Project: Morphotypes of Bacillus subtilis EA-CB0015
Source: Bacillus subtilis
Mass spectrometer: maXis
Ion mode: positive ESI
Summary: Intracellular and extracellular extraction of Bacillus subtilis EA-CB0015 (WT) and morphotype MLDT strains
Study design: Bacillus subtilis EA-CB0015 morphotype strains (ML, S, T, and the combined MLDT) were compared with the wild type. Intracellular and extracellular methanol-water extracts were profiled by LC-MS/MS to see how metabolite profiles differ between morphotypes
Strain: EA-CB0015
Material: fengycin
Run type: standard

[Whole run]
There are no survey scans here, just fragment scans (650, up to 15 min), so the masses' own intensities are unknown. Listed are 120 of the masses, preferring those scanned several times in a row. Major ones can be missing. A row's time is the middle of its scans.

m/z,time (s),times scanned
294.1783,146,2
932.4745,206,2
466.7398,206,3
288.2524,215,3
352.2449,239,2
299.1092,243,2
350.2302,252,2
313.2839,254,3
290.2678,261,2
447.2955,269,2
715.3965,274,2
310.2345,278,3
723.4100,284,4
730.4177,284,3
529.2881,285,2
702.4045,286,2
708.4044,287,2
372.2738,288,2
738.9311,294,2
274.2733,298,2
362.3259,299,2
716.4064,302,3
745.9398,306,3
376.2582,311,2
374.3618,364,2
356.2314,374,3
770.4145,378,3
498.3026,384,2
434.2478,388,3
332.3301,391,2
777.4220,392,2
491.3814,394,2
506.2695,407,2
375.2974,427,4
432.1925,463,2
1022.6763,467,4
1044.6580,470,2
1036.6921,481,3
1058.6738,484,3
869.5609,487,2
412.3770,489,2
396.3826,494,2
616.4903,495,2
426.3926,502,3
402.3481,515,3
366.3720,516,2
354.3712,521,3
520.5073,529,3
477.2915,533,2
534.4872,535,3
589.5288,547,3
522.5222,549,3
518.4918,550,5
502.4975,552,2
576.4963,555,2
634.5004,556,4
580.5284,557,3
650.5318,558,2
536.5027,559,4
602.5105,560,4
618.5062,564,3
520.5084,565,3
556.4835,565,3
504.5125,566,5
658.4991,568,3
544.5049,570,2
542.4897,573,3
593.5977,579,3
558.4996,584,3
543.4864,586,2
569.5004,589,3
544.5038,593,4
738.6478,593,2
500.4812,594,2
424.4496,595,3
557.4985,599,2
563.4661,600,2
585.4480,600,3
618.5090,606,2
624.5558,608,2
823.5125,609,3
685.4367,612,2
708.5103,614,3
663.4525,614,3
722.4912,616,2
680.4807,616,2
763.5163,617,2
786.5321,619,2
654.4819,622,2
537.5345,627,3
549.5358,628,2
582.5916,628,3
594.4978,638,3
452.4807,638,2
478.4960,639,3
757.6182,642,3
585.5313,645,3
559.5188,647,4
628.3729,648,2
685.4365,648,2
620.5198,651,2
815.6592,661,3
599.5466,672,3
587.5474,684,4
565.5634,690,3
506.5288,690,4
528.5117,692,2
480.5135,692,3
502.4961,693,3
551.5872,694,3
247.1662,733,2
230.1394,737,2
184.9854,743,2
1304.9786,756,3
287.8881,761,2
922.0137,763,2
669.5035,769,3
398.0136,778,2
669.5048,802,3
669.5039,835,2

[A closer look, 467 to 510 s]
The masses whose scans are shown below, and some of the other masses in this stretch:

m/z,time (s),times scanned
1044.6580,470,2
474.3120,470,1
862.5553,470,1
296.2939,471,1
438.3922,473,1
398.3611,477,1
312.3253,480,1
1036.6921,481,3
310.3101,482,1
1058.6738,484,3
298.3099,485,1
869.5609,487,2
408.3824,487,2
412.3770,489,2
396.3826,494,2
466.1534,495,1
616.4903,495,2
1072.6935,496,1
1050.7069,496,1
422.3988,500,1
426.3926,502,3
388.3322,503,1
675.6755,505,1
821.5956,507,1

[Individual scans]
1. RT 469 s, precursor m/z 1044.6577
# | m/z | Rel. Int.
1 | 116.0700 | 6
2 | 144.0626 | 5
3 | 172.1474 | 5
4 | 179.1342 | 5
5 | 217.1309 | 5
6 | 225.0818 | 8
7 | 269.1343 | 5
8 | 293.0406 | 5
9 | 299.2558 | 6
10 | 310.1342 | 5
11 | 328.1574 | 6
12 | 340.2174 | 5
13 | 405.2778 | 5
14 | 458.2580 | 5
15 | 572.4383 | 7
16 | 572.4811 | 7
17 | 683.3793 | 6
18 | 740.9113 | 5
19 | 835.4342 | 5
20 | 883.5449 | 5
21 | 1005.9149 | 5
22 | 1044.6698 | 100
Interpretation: Tentatively Surfactin B, CC(C)CCCCCCCCC1CC(=O)NC(CCC(=O)O)C(=O)NC(CC(C)C)C(=O)NC(CC(C)C)C(=O)NC(C(C)C)C(=O)NC(CC(=O)O)C(=O)NC(CC(C)C)C(=O)NC(CC(C)C)C(=O)O1 or a related isomer (C52H91N7O13, [M+Na]+). A better scan would help confirm this.
Peak formulas, by exact mass:
  1044.6698: C52H91N7NaO13+ (precursor)
  116.0700: C5H10NO2+
Chance of each structure for C52H91N7O13 [M+Na]+:
  Surfactin B, CC(C)CCCCCCCCC1CC(=O)NC(CCC(=O)O)C(=O)NC(CC(C)C)C(=O)NC(CC(C)C)C(=O)NC(C(C)C)C(=O)NC(CC(=O)O)C(=O)NC(CC(C)C)C(=O)NC(CC(C)C)C(=O)O1, p=0.43
  Surfactin, CCCCCCCCCCCC1CC(=O)NC(CCC(=O)O)C(=O)NC(CC(C)C)C(=O)NC(CC(C)C)C(=O)NC(C(C)C)C(=O)NC(CC(=O)O)C(=O)NC(CC(C)C)C(=O)NC(CC(C)C)C(=O)O1, p=0.17
  other, p=0.40

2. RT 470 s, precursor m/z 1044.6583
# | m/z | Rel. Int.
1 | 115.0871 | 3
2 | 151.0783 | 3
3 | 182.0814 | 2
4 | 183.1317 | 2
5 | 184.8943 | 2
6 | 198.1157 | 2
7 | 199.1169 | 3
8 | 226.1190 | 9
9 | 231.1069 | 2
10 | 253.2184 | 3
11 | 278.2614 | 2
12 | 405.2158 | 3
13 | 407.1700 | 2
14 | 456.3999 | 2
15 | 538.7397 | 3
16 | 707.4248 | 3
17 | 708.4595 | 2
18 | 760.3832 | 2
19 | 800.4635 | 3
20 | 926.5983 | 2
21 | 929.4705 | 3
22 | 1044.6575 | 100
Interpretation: [M+Na]+ of C52H91N7O13; probably Surfactin B, CC(C)CCCCCCCCC1CC(=O)NC(CCC(=O)O)C(=O)NC(CC(C)C)C(=O)NC(CC(C)C)C(=O)NC(C(C)C)C(=O)NC(CC(=O)O)C(=O)NC(CC(C)C)C(=O)NC(CC(C)C)C(=O)O1 or a near isomer. Class: Peptidomimetics. Another ion of the same compound would help confirm this.
Peak formulas, by exact mass:
  1044.6575: C52H91N7NaO13+ (precursor)
  253.2184: C16H29O2+
  182.0814: C9H12NO3+
  115.0871: C5H11N2O+

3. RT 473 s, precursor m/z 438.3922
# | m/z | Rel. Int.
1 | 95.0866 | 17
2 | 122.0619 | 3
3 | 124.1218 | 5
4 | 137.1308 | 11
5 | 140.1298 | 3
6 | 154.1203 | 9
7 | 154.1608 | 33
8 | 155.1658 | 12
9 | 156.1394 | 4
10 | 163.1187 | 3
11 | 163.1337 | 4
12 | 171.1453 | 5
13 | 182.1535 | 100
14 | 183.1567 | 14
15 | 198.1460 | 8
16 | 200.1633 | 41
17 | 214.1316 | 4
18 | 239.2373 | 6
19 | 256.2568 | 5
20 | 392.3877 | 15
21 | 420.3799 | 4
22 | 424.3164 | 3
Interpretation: Best ion formula, uncertain: C27H52NO3+.
Peak formulas, by exact mass:
  392.3877: C26H50NO+ (CH2O2 lost)
  239.2373: C16H31O+ (C11H21NO2 lost)
  200.1633: C11H22NO2+
  182.1535: C11H20NO+
  163.1337: C8H19O3+
  154.1608: C10H20N+
  95.0866: C7H11+

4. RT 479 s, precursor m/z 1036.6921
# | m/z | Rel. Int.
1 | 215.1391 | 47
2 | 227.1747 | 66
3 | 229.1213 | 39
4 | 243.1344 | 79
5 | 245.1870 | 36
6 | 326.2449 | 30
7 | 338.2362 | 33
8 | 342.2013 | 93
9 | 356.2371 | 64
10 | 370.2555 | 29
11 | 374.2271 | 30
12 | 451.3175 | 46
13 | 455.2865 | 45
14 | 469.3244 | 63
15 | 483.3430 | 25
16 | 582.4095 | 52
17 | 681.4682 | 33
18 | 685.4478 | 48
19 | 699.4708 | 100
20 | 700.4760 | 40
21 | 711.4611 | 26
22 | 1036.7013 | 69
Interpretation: Likely formula C53H93N7O13 ([M+H]+, ion C53H94N7O13+). Class: Peptidomimetics.
Peak formulas, by exact mass:
  1036.7013: C53H94N7O13+ (precursor)
  326.2449: C17H32N3O3+
  245.1870: C12H25N2O3+
  215.1391: C10H19N2O3+
Chance of each structure for C53H93N7O13 [M+H]+:
  COC(=O)CC1NC(=O)C(C(C)C)NC(=O)C(CC(C)C)NC(=O)C(CC(C)C)NC(=O)C(CCC(=O)O)NC(=O)CC(CCCCCCCCC(C)C)OC(=O)C(CC(C)C)NC(=O)C(CC(C)C)NC1=O, p=0.08
  CC(C)CCCCCCCCCCC1OC(=O)C(CC(C)C)NC(=O)C(CC(C)C)NC(=O)C(CC(=O)O)NC(=O)C(C(C)C)NC(=O)C(CC(C)C)NC(=O)C(CC(C)C)NC(=O)C(CCC(=O)O)NC1=O, p=0.07
  Surfactin C, CC(C)CCCCCCCCCC1CC(O)=NC(CCC(=O)O)C(O)=NC(CC(C)C)C(O)=NC(CC(C)C)C(O)=NC(C(C)C)C(O)=NC(CC(=O)O)C(O)=NC(CC(C)C)C(O)=NC(CC(C)C)C(=O)O1, p=0.06
  COC(=O)CCC1NC(=O)CC(CCCCCCCCC(C)C)OC(=O)C(C(C)C)NC(=O)C(CC(C)C)NC(=O)C(CC(=O)OC)NC(=O)C(C(C)C)NC(=O)C(CC(C)C)NC(=O)C(CC(C)C)NC1=O, p=0.04
  other, p=0.75

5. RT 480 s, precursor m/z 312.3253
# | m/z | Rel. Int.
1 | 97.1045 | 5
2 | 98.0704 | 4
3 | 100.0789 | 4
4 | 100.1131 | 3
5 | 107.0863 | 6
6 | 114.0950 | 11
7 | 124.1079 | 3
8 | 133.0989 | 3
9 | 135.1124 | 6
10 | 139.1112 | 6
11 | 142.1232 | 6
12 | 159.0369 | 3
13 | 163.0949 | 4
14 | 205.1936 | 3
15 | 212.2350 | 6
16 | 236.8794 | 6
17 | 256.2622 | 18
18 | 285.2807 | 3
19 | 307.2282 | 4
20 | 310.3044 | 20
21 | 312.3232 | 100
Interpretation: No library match. Formula: undetermined. Mass differences fit C4H8 to 256.2622. Small ions: 107.0863 C8H11+, 100.1131 C6H14N+.

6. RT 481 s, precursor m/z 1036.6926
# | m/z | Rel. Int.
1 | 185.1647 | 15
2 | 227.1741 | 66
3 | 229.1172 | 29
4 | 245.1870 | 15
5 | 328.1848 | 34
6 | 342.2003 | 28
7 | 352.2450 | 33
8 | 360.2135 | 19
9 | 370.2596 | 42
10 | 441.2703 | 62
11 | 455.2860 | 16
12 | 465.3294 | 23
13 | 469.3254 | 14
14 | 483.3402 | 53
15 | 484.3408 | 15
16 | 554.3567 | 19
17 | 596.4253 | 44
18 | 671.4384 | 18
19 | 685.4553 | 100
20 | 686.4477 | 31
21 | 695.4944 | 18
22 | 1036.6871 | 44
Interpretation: Likely formula C53H93N7O13 ([M+H]+, ion C53H94N7O13+).
Peak formulas, by exact mass:
  1036.6871: C53H94N7O13+ (precursor)
  245.1870: C12H25N2O3+
  185.1647: C10H21N2O+
Chance of each structure for C53H93N7O13 [M+H]+:
  Surfactin C, CC(C)CCCCCCCCCC1CC(O)=NC(CCC(=O)O)C(O)=NC(CC(C)C)C(O)=NC(CC(C)C)C(O)=NC(C(C)C)C(O)=NC(CC(=O)O)C(O)=NC(CC(C)C)C(O)=NC(CC(C)C)C(=O)O1, p=0.11
  CCCCCCCCCCCCC1CC(=O)NC(CCC(=O)O)C(=O)NC(CC(C)C)C(=O)NC(CC(C)C)C(=O)NC(C(C)C)C(=O)NC(CC(=O)O)C(=O)NC(CC(C)C)C(=O)NC(CC(C)C)C(=O)O1, p=0.11
  CCC(C)CCCCCCCCC1CC(O)=NC(CCC(=O)O)C(O)=NC(CC(C)C)C(O)=NC(CC(C)C)C(O)=NC(C(C)C)C(O)=NC(CC(=O)O)C(O)=NC(CC(C)C)C(O)=NC(CC(C)C)C(=O)O1, p=0.06
  CC(C)CCCCCCCCCCC1OC(=O)C(CC(C)C)NC(=O)C(CC(C)C)NC(=O)C(CC(=O)O)NC(=O)C(C(C)C)NC(=O)C(CC(C)C)NC(=O)C(CC(C)C)NC(=O)C(CCC(=O)O)NC1=O, p=0.04
  other, p=0.68

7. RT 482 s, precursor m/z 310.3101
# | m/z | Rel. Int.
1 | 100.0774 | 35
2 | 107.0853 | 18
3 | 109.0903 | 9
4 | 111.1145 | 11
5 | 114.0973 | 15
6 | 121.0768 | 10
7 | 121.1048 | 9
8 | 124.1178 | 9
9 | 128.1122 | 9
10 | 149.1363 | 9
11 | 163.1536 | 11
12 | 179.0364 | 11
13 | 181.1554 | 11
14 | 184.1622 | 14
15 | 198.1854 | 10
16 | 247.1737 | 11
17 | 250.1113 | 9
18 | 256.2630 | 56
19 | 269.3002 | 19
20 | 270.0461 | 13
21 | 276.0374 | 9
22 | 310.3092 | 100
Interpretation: Best ion formula, uncertain: C20H40NO+.

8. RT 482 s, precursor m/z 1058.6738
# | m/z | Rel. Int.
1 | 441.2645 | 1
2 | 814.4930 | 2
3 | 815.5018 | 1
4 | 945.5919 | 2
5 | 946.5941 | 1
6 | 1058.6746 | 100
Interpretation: Appears at about the same time as scan 4, and together they fit one molecule, C53H93N7O13, as [M+H]+ there and [M+Na]+ here. Tentatively Surfactin C, CC(C)CCCCCCCCCC1CC(O)=NC(CCC(=O)O)C(O)=NC(CC(C)C)C(O)=NC(CC(C)C)C(O)=NC(C(C)C)C(O)=NC(CC(=O)O)C(O)=NC(CC(C)C)C(O)=NC(CC(C)C)C(=O)O1 or a related isomer (C53H93N7O13, [M+Na]+). Class: Peptidomimetics.
Chance of each structure for C53H93N7O13 [M+Na]+:
  Surfactin C, CC(C)CCCCCCCCCC1CC(O)=NC(CCC(=O)O)C(O)=NC(CC(C)C)C(O)=NC(CC(C)C)C(O)=NC(C(C)C)C(O)=NC(CC(=O)O)C(O)=NC(CC(C)C)C(O)=NC(CC(C)C)C(=O)O1, p=0.26
  other, p=0.74

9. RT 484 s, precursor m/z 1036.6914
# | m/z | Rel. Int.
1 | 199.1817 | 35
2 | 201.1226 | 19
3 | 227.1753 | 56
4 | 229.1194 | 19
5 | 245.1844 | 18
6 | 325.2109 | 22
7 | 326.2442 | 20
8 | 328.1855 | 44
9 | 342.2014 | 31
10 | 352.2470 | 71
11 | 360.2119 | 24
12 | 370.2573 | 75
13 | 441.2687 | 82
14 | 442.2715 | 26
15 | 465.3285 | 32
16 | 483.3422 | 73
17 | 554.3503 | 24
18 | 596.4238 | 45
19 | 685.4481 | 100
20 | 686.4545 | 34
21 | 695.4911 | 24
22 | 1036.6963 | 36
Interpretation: Elutes with scan 8, and together they fit one molecule, C53H93N7O13, as [M+Na]+ there and [M+H]+ here. The ion is then C53H94N7O13+.
Peak formulas, by exact mass:
  1036.6963: C53H94N7O13+ (precursor)
  326.2442: C17H32N3O3+
  227.1753: C12H23N2O2+
  199.1817: C11H23N2O+
Chance of each structure for C53H93N7O13 [M+H]+:
  Surfactin C, CC(C)CCCCCCCCCC1CC(O)=NC(CCC(=O)O)C(O)=NC(CC(C)C)C(O)=NC(CC(C)C)C(O)=NC(C(C)C)C(O)=NC(CC(=O)O)C(O)=NC(CC(C)C)C(O)=NC(CC(C)C)C(=O)O1, p=0.11
  CCCCCCCCCCCCC1CC(=O)NC(CCC(=O)O)C(=O)NC(CC(C)C)C(=O)NC(CC(C)C)C(=O)NC(C(C)C)C(=O)NC(CC(=O)O)C(=O)NC(CC(C)C)C(=O)NC(CC(C)C)C(=O)O1, p=0.11
  CCC(C)CCCCCCCCC1CC(O)=NC(CCC(=O)O)C(O)=NC(CC(C)C)C(O)=NC(CC(C)C)C(O)=NC(C(C)C)C(O)=NC(CC(=O)O)C(O)=NC(CC(C)C)C(O)=NC(CC(C)C)C(=O)O1, p=0.06
  CC(C)CCCCCCCCCCC1OC(=O)C(CC(C)C)NC(=O)C(CC(C)C)NC(=O)C(CC(=O)O)NC(=O)C(C(C)C)NC(=O)C(CC(C)C)NC(=O)C(CC(C)C)NC(=O)C(CCC(=O)O)NC1=O, p=0.04
  other, p=0.68

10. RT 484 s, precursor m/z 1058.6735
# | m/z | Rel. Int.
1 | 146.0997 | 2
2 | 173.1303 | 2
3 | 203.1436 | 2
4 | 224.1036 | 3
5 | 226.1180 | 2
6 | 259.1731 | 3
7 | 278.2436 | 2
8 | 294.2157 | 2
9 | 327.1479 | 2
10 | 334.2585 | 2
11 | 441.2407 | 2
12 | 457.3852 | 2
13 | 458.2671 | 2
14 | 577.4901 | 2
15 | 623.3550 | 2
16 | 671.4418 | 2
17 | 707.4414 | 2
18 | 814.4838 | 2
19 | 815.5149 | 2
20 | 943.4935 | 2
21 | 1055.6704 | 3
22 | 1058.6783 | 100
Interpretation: Comes out with scan 4, and together they fit one molecule, C53H93N7O13, as [M+H]+ there and [M+Na]+ here. The ion is then C53H93N7NaO13+.
Peak formulas, by exact mass:
  1058.6783: C53H93N7NaO13+ (precursor)
  278.2436: C13H32N3O3+
  203.1436: C14H19O+
Chance of each structure for C53H93N7O13 [M+Na]+:
  Surfactin C, CC(C)CCCCCCCCCC1CC(O)=NC(CCC(=O)O)C(O)=NC(CC(C)C)C(O)=NC(CC(C)C)C(O)=NC(C(C)C)C(O)=NC(CC(=O)O)C(O)=NC(CC(C)C)C(O)=NC(CC(C)C)C(=O)O1, p=0.21
  other, p=0.79

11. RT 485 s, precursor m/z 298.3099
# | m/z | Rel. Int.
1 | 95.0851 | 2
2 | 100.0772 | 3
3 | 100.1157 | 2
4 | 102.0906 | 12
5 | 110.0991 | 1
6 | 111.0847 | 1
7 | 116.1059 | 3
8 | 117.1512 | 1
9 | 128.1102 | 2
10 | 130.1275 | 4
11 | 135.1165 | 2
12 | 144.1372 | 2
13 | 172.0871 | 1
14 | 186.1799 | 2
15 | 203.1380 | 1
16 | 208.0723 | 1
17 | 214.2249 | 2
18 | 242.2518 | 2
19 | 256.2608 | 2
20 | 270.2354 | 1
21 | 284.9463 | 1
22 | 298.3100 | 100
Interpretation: Likely formula C19H39NO ([M+H]+, ion C19H40NO+).
Peak formulas, by exact mass:
  298.3100: C19H40NO+ (precursor)
  144.1372: C8H18NO+ (C11H22 lost)
  135.1165: C10H15+
  116.1059: C6H14NO+ (C13H26 lost)
  102.0906: C5H12NO+ (C14H28 lost)
  100.0772: C5H10NO+ (C14H30 lost)
  95.0851: C7H11+
Chance of each structure for C19H39NO [M+H]+:
  N,N-dimethylheptadecanamide, CCCCCCCCCCCCCCCCC(=O)N(C)C, p=0.46
  other, p=0.54

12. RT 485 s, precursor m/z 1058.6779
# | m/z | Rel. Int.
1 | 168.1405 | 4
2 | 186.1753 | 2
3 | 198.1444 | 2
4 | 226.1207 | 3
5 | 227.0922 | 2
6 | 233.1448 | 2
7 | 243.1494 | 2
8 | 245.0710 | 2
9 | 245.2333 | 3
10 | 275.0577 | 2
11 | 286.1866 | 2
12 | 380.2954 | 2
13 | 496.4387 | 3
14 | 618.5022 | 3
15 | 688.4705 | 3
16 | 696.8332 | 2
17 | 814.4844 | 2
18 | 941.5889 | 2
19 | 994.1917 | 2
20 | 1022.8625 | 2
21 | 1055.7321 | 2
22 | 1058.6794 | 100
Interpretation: Comes out with scan 4, and the two masses fit one molecule, C53H93N7O13, as [M+H]+ there and [M+Na]+ here. So this ion is probably C53H93N7NaO13+.
Peak formulas, by exact mass:
  1058.6794: C53H93N7NaO13+ (precursor)
  245.2333: C12H29N4O+
Chance of each structure for C53H93N7O13 [M+Na]+:
  Surfactin C, CC(C)CCCCCCCCCC1CC(O)=NC(CCC(=O)O)C(O)=NC(CC(C)C)C(O)=NC(CC(C)C)C(O)=NC(C(C)C)C(O)=NC(CC(=O)O)C(O)=NC(CC(C)C)C(O)=NC(CC(C)C)C(=O)O1, p=0.19
  other, p=0.81

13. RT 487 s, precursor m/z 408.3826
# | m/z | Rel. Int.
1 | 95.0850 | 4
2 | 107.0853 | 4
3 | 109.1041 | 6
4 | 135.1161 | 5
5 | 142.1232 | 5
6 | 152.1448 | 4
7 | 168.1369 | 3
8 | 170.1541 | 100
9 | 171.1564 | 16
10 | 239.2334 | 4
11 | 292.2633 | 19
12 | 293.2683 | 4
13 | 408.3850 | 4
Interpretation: Best ion formula, uncertain: C26H50NO2+.
Peak formulas, by exact mass:
  408.3850: C26H50NO2+ (precursor)
  292.2633: C19H34NO+ (C7H16O lost)
  170.1541: C10H20NO+
  142.1232: C8H16NO+
  135.1161: C10H15+
  107.0853: C8H11+

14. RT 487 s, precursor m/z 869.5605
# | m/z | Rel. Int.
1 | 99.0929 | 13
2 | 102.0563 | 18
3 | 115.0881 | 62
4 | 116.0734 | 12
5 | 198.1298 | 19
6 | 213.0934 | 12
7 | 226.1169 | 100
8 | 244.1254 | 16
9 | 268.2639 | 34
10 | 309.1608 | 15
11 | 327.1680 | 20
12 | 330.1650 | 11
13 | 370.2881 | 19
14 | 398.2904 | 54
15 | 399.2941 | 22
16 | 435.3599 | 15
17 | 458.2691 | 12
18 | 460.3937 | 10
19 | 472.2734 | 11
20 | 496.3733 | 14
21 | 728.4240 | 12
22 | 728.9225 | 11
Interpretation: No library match. Formula: undetermined. Small ions: 115.0881 C5H11N2O+, 102.0563 C4H8NO2+, 99.0929 C5H11N2+.

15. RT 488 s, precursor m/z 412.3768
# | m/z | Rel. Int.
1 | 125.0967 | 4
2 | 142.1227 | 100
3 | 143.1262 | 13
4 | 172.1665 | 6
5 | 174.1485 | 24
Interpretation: Best ion formula, uncertain: C25H50NO3+.
Peak formulas, by exact mass:
  174.1485: C9H20NO2+
  142.1227: C8H16NO+

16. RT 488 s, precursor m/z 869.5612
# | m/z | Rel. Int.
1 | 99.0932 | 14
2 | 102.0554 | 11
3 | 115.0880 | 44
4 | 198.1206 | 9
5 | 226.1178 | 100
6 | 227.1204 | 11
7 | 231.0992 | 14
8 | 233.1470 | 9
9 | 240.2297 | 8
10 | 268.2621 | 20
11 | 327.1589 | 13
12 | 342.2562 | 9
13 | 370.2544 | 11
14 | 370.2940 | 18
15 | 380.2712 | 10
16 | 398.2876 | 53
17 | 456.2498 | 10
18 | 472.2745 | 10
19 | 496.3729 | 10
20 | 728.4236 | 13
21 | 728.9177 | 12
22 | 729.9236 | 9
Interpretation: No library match. Formula: undetermined. Small ions: 115.0880 C5H11N2O+, 102.0554 C4H8NO2+, 99.0932 C5H11N2+.

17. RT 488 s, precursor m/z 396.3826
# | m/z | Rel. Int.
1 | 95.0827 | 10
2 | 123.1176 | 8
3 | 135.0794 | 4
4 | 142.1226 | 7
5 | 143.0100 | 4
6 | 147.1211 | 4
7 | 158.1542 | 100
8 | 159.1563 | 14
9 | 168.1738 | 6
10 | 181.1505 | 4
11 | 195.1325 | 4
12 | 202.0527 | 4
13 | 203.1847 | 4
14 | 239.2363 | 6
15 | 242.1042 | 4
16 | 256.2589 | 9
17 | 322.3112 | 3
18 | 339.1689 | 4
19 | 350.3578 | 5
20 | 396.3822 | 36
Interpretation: Best ion formula, uncertain: C25H50NO2+.
Peak formulas, by exact mass:
  396.3822: C25H50NO2+ (precursor)
  239.2363: C16H31O+ (C9H19NO lost)
  168.1738: C11H22N+
  158.1542: C9H20NO+
  142.1226: C8H16NO+
  123.1176: C9H15+

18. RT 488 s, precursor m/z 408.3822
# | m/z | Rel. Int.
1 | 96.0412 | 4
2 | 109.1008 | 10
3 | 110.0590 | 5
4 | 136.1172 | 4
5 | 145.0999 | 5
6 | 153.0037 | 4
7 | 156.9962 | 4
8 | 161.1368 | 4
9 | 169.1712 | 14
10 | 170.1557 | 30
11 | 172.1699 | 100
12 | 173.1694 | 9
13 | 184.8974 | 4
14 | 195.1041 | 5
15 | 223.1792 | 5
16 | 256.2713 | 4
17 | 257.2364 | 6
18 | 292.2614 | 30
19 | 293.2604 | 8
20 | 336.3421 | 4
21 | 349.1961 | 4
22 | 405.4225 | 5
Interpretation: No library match. Formula: undetermined. Small ions: 170.1557 C10H20NO+, 169.1712 C10H21N2+.

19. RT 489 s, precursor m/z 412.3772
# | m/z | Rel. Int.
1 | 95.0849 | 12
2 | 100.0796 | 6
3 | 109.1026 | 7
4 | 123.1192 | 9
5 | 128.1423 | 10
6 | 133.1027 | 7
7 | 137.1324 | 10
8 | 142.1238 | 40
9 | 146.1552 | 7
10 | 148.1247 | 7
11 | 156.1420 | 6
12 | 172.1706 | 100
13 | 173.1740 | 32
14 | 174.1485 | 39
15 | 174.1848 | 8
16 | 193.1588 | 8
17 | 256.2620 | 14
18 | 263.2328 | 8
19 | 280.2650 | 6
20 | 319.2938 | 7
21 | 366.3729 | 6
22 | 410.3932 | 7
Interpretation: Best ion formula, uncertain: C25H50NO3+.
Peak formulas, by exact mass:
  366.3729: C24H48NO+ (CH2O2 lost)
  280.2650: C18H34NO+ (C7H16O2 lost)
  256.2620: C16H34NO+ (C9H16O2 lost)
  193.1588: C13H21O+
  174.1848: C10H24NO+
  174.1485: C9H20NO2+
  172.1706: C10H22NO+
  146.1552: C8H20NO+
  142.1238: C8H16NO+
  137.1324: C10H17+
  133.1027: C10H13+
  128.1423: C8H18N+
  109.1026: C8H13+
  95.0849: C7H11+

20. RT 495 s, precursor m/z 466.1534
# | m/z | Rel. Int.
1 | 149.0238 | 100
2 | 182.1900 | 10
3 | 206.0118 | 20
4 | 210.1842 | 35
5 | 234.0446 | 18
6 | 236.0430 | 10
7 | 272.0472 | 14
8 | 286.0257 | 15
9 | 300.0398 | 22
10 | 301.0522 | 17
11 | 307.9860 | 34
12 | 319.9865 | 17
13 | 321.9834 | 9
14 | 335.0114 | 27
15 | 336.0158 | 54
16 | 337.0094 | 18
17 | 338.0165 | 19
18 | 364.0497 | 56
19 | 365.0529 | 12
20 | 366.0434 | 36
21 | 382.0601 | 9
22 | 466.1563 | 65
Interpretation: Likely formula C24H29Cl2NO4 ([M+H]+, ion C24H30Cl2NO4+).
Peak formulas, by exact mass:
  466.1563: C24H30Cl2NO4+ (precursor)
  382.0601: C18H18Cl2NO4+ (C6H12 lost)
  364.0497: C18H16Cl2NO3+ (C6H14O lost)
  307.9860: C14H8Cl2NO3+ (C10H22O lost)
  234.0446: C10H14Cl2NO+
  210.1842: C13H24NO+
  182.1900: C12H24N+
  149.0238: C8H5O3+
Chance of each structure for C24H29Cl2NO4 [M+H]+:
  CCCCCCOC(=O)c1ccccc1C(=O)c1cc(Cl)c(N(CC)CC)c(Cl)c1O, p=0.48
  other, p=0.52

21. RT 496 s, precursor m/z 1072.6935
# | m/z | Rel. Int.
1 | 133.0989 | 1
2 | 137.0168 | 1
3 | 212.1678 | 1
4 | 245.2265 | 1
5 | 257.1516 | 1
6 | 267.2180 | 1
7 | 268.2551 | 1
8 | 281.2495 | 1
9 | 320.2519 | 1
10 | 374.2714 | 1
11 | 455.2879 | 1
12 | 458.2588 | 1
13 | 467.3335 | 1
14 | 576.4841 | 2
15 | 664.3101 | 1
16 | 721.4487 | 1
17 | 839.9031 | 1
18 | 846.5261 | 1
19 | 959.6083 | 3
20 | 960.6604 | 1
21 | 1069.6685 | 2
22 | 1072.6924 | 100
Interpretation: Likely formula C54H95N7O13 ([M+Na]+, ion C54H95N7NaO13+). Another ion of the same compound would help confirm this.
Peak formulas, by exact mass:
  1072.6924: C54H95N7NaO13+ (precursor)
  320.2519: C14H31N7Na+
  281.2495: C18H33O2+

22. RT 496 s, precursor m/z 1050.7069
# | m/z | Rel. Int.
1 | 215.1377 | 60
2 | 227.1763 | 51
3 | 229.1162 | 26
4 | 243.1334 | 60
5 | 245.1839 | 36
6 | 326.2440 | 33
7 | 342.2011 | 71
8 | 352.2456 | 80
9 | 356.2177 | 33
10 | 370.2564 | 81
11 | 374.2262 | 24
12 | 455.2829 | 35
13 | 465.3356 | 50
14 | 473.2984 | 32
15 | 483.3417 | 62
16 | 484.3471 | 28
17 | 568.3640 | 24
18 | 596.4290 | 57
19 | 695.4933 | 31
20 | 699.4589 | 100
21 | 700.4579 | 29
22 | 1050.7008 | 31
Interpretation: Comes out with scan 21, and together they fit one molecule, C54H95N7O13, as [M+Na]+ there and [M+H]+ here. Tentatively CCC(C)CCCCCCCCCC1CC(=O)NC(CC(=O)O)C(=O)NC(CC(C)C)C(=O)NC(CC(C)C)C(=O)NC(C(C)C)C(=O)NC(CCC(=O)O)C(=O)NC(CC(C)C)C(=O)NC(CC(C)C)C(=O)O1 or a related isomer (C54H95N7O13, [M+H]+).
Peak formulas, by exact mass:
  1050.7008: C54H96N7O13+ (precursor)
  326.2440: C17H32N3O3+
  229.1162: C5H17N4O6+
  227.1763: C12H23N2O2+

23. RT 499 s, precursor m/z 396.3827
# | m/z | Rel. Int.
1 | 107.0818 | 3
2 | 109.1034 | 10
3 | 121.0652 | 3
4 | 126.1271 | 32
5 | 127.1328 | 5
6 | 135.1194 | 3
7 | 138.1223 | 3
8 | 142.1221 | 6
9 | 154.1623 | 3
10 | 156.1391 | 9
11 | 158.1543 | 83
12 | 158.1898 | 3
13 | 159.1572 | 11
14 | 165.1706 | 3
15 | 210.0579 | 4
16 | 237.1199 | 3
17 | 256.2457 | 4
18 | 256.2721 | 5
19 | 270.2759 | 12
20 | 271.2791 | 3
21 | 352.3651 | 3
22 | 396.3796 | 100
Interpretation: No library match. Ranked ion formulas (unconfirmed): C25H50NO2+ 0.56. The first would be C25H49NO2 as [M+H]+. Assuming C25H50NO2+: assigned ions: 158.1543 C9H20NO+, 156.1391 C9H18NO+, 142.1221 C8H16NO+, 126.1271 C8H16N+.

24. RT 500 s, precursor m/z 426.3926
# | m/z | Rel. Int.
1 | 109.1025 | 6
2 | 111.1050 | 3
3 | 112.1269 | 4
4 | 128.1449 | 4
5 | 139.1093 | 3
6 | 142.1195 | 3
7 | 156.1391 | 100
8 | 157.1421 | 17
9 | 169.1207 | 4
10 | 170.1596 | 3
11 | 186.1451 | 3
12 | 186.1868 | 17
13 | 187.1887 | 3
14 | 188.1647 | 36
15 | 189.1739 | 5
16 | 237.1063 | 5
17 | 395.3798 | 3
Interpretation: Likely formula C26H51NO3 ([M+H]+, ion C26H52NO3+).
Peak formulas, by exact mass:
  188.1647: C10H22NO2+
  186.1868: C11H24NO+
  156.1391: C9H18NO+
  128.1449: C8H18N+
  109.1025: C8H13+

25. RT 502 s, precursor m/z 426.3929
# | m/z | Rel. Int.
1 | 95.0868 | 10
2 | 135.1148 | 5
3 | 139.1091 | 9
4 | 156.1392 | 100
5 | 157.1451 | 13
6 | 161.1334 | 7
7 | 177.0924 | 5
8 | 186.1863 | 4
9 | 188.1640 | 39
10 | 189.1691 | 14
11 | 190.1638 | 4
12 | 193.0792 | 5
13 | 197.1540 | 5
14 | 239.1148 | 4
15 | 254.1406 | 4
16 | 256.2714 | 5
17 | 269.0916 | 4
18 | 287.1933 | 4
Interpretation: Likely formula C26H51NO3 ([M+H]+, ion C26H52NO3+).
Peak formulas, by exact mass:
  197.1540: C12H21O2+
  188.1640: C10H22NO2+
  186.1863: C11H24NO+
  161.1334: C12H17+
  156.1392: C9H18NO+
  95.0868: C7H11+

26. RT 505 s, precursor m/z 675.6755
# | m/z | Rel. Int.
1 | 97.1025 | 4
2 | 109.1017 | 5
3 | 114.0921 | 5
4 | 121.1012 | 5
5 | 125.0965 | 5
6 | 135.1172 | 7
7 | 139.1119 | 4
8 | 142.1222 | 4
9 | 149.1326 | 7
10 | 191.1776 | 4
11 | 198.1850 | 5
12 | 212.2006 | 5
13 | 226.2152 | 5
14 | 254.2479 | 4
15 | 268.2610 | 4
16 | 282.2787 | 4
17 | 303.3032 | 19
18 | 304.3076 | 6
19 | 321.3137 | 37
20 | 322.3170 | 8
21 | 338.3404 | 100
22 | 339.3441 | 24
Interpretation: The ion is C44H87N2O2+. Class: Fatty Acyls.
Peak formulas, by exact mass:
  338.3404: C22H44NO+
  321.3137: C22H41O+
  254.2479: C16H32NO+
  226.2152: C14H28NO+
  212.2006: C13H26NO+
  198.1850: C12H24NO+
  149.1326: C11H17+
  142.1222: C8H16NO+
  139.1119: C9H15O+
  135.1172: C10H15+
  125.0965: C8H13O+
  121.1012: C9H13+
  114.0921: C6H12NO+
  109.1017: C8H13+
  97.1025: C7H13+

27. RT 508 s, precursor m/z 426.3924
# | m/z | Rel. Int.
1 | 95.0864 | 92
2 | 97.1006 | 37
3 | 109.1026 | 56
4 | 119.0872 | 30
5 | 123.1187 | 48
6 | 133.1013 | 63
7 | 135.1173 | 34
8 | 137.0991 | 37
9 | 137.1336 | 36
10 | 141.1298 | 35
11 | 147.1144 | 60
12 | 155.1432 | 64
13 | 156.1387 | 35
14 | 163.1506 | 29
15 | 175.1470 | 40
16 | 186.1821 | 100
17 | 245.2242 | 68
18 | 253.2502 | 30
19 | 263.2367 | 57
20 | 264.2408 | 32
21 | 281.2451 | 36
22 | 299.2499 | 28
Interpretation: Best ion formula, uncertain: C26H52NO3+. A better scan would help confirm this.

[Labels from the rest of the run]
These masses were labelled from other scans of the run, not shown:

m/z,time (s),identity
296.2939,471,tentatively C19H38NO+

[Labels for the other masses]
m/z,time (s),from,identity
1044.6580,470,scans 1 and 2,"likely Surfactin B or an isomer, C52H91N7O13 [M+Na]+"
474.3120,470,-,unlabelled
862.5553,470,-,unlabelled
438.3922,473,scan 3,tentatively C27H52NO3+
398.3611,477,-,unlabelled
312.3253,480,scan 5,unlabelled
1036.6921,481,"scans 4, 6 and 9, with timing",probably [M+H]+ of the molecule that gives 1058.6738 (tentatively Surfactin C or an isomer)
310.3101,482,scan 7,tentatively C20H40NO+
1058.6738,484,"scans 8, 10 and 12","tentatively Surfactin C or an isomer, C53H93N7O13 [M+Na]+"
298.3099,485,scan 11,probably C19H39NO [M+H]+
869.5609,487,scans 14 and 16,unlabelled
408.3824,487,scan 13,tentatively C26H50NO2+
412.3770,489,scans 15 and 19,tentatively C25H50NO3+
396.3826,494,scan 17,tentatively C25H50NO2+
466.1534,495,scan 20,probably C24H29Cl2NO4 [M+H]+
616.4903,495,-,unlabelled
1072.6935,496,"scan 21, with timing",probably [M+Na]+ of the molecule that gives 1050.7069 (C54H95N7O13)
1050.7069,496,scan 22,"tentatively CCC(C)CCCCCCCCCC1CC(=O)NC(CC(=O)O)C(=O)NC(CC(C)C)C(=O)NC(CC(C)C)C(=O)NC(C(C)C)C(=O)NC(CCC(=O)O)C(=O)NC(CC(C)C)C(=O)NC(CC(C)C)C(=O)O1 or an isomer, C54H95N7O13 [M+H]+"
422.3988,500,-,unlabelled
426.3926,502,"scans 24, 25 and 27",probably C26H51NO3 [M+H]+
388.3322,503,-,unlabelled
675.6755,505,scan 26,C44H87N2O2+
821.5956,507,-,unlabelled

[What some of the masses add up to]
- At 484 s, 2 masses probably come from one molecule, tentatively Surfactin C or an isomer (C53H93N7O13): 1058.6738 [M+Na]+ and 1036.6921 [M+H]+.
- At 496 s, 2 masses probably come from one molecule, tentatively CCC(C)CCCCCCCCCC1CC(=O)NC(CC(=O)O)C(=O)NC(CC(C)C)C(=O)NC(CC(C)C)C(=O)NC(C(C)C)C(=O)NC(CCC(=O)O)C(=O)NC(CC(C)C)C(=O)NC(CC(C)C)C(=O)O1 or an isomer (C54H95N7O13): 1050.7069 [M+H]+ and 1072.6935 [M+Na]+.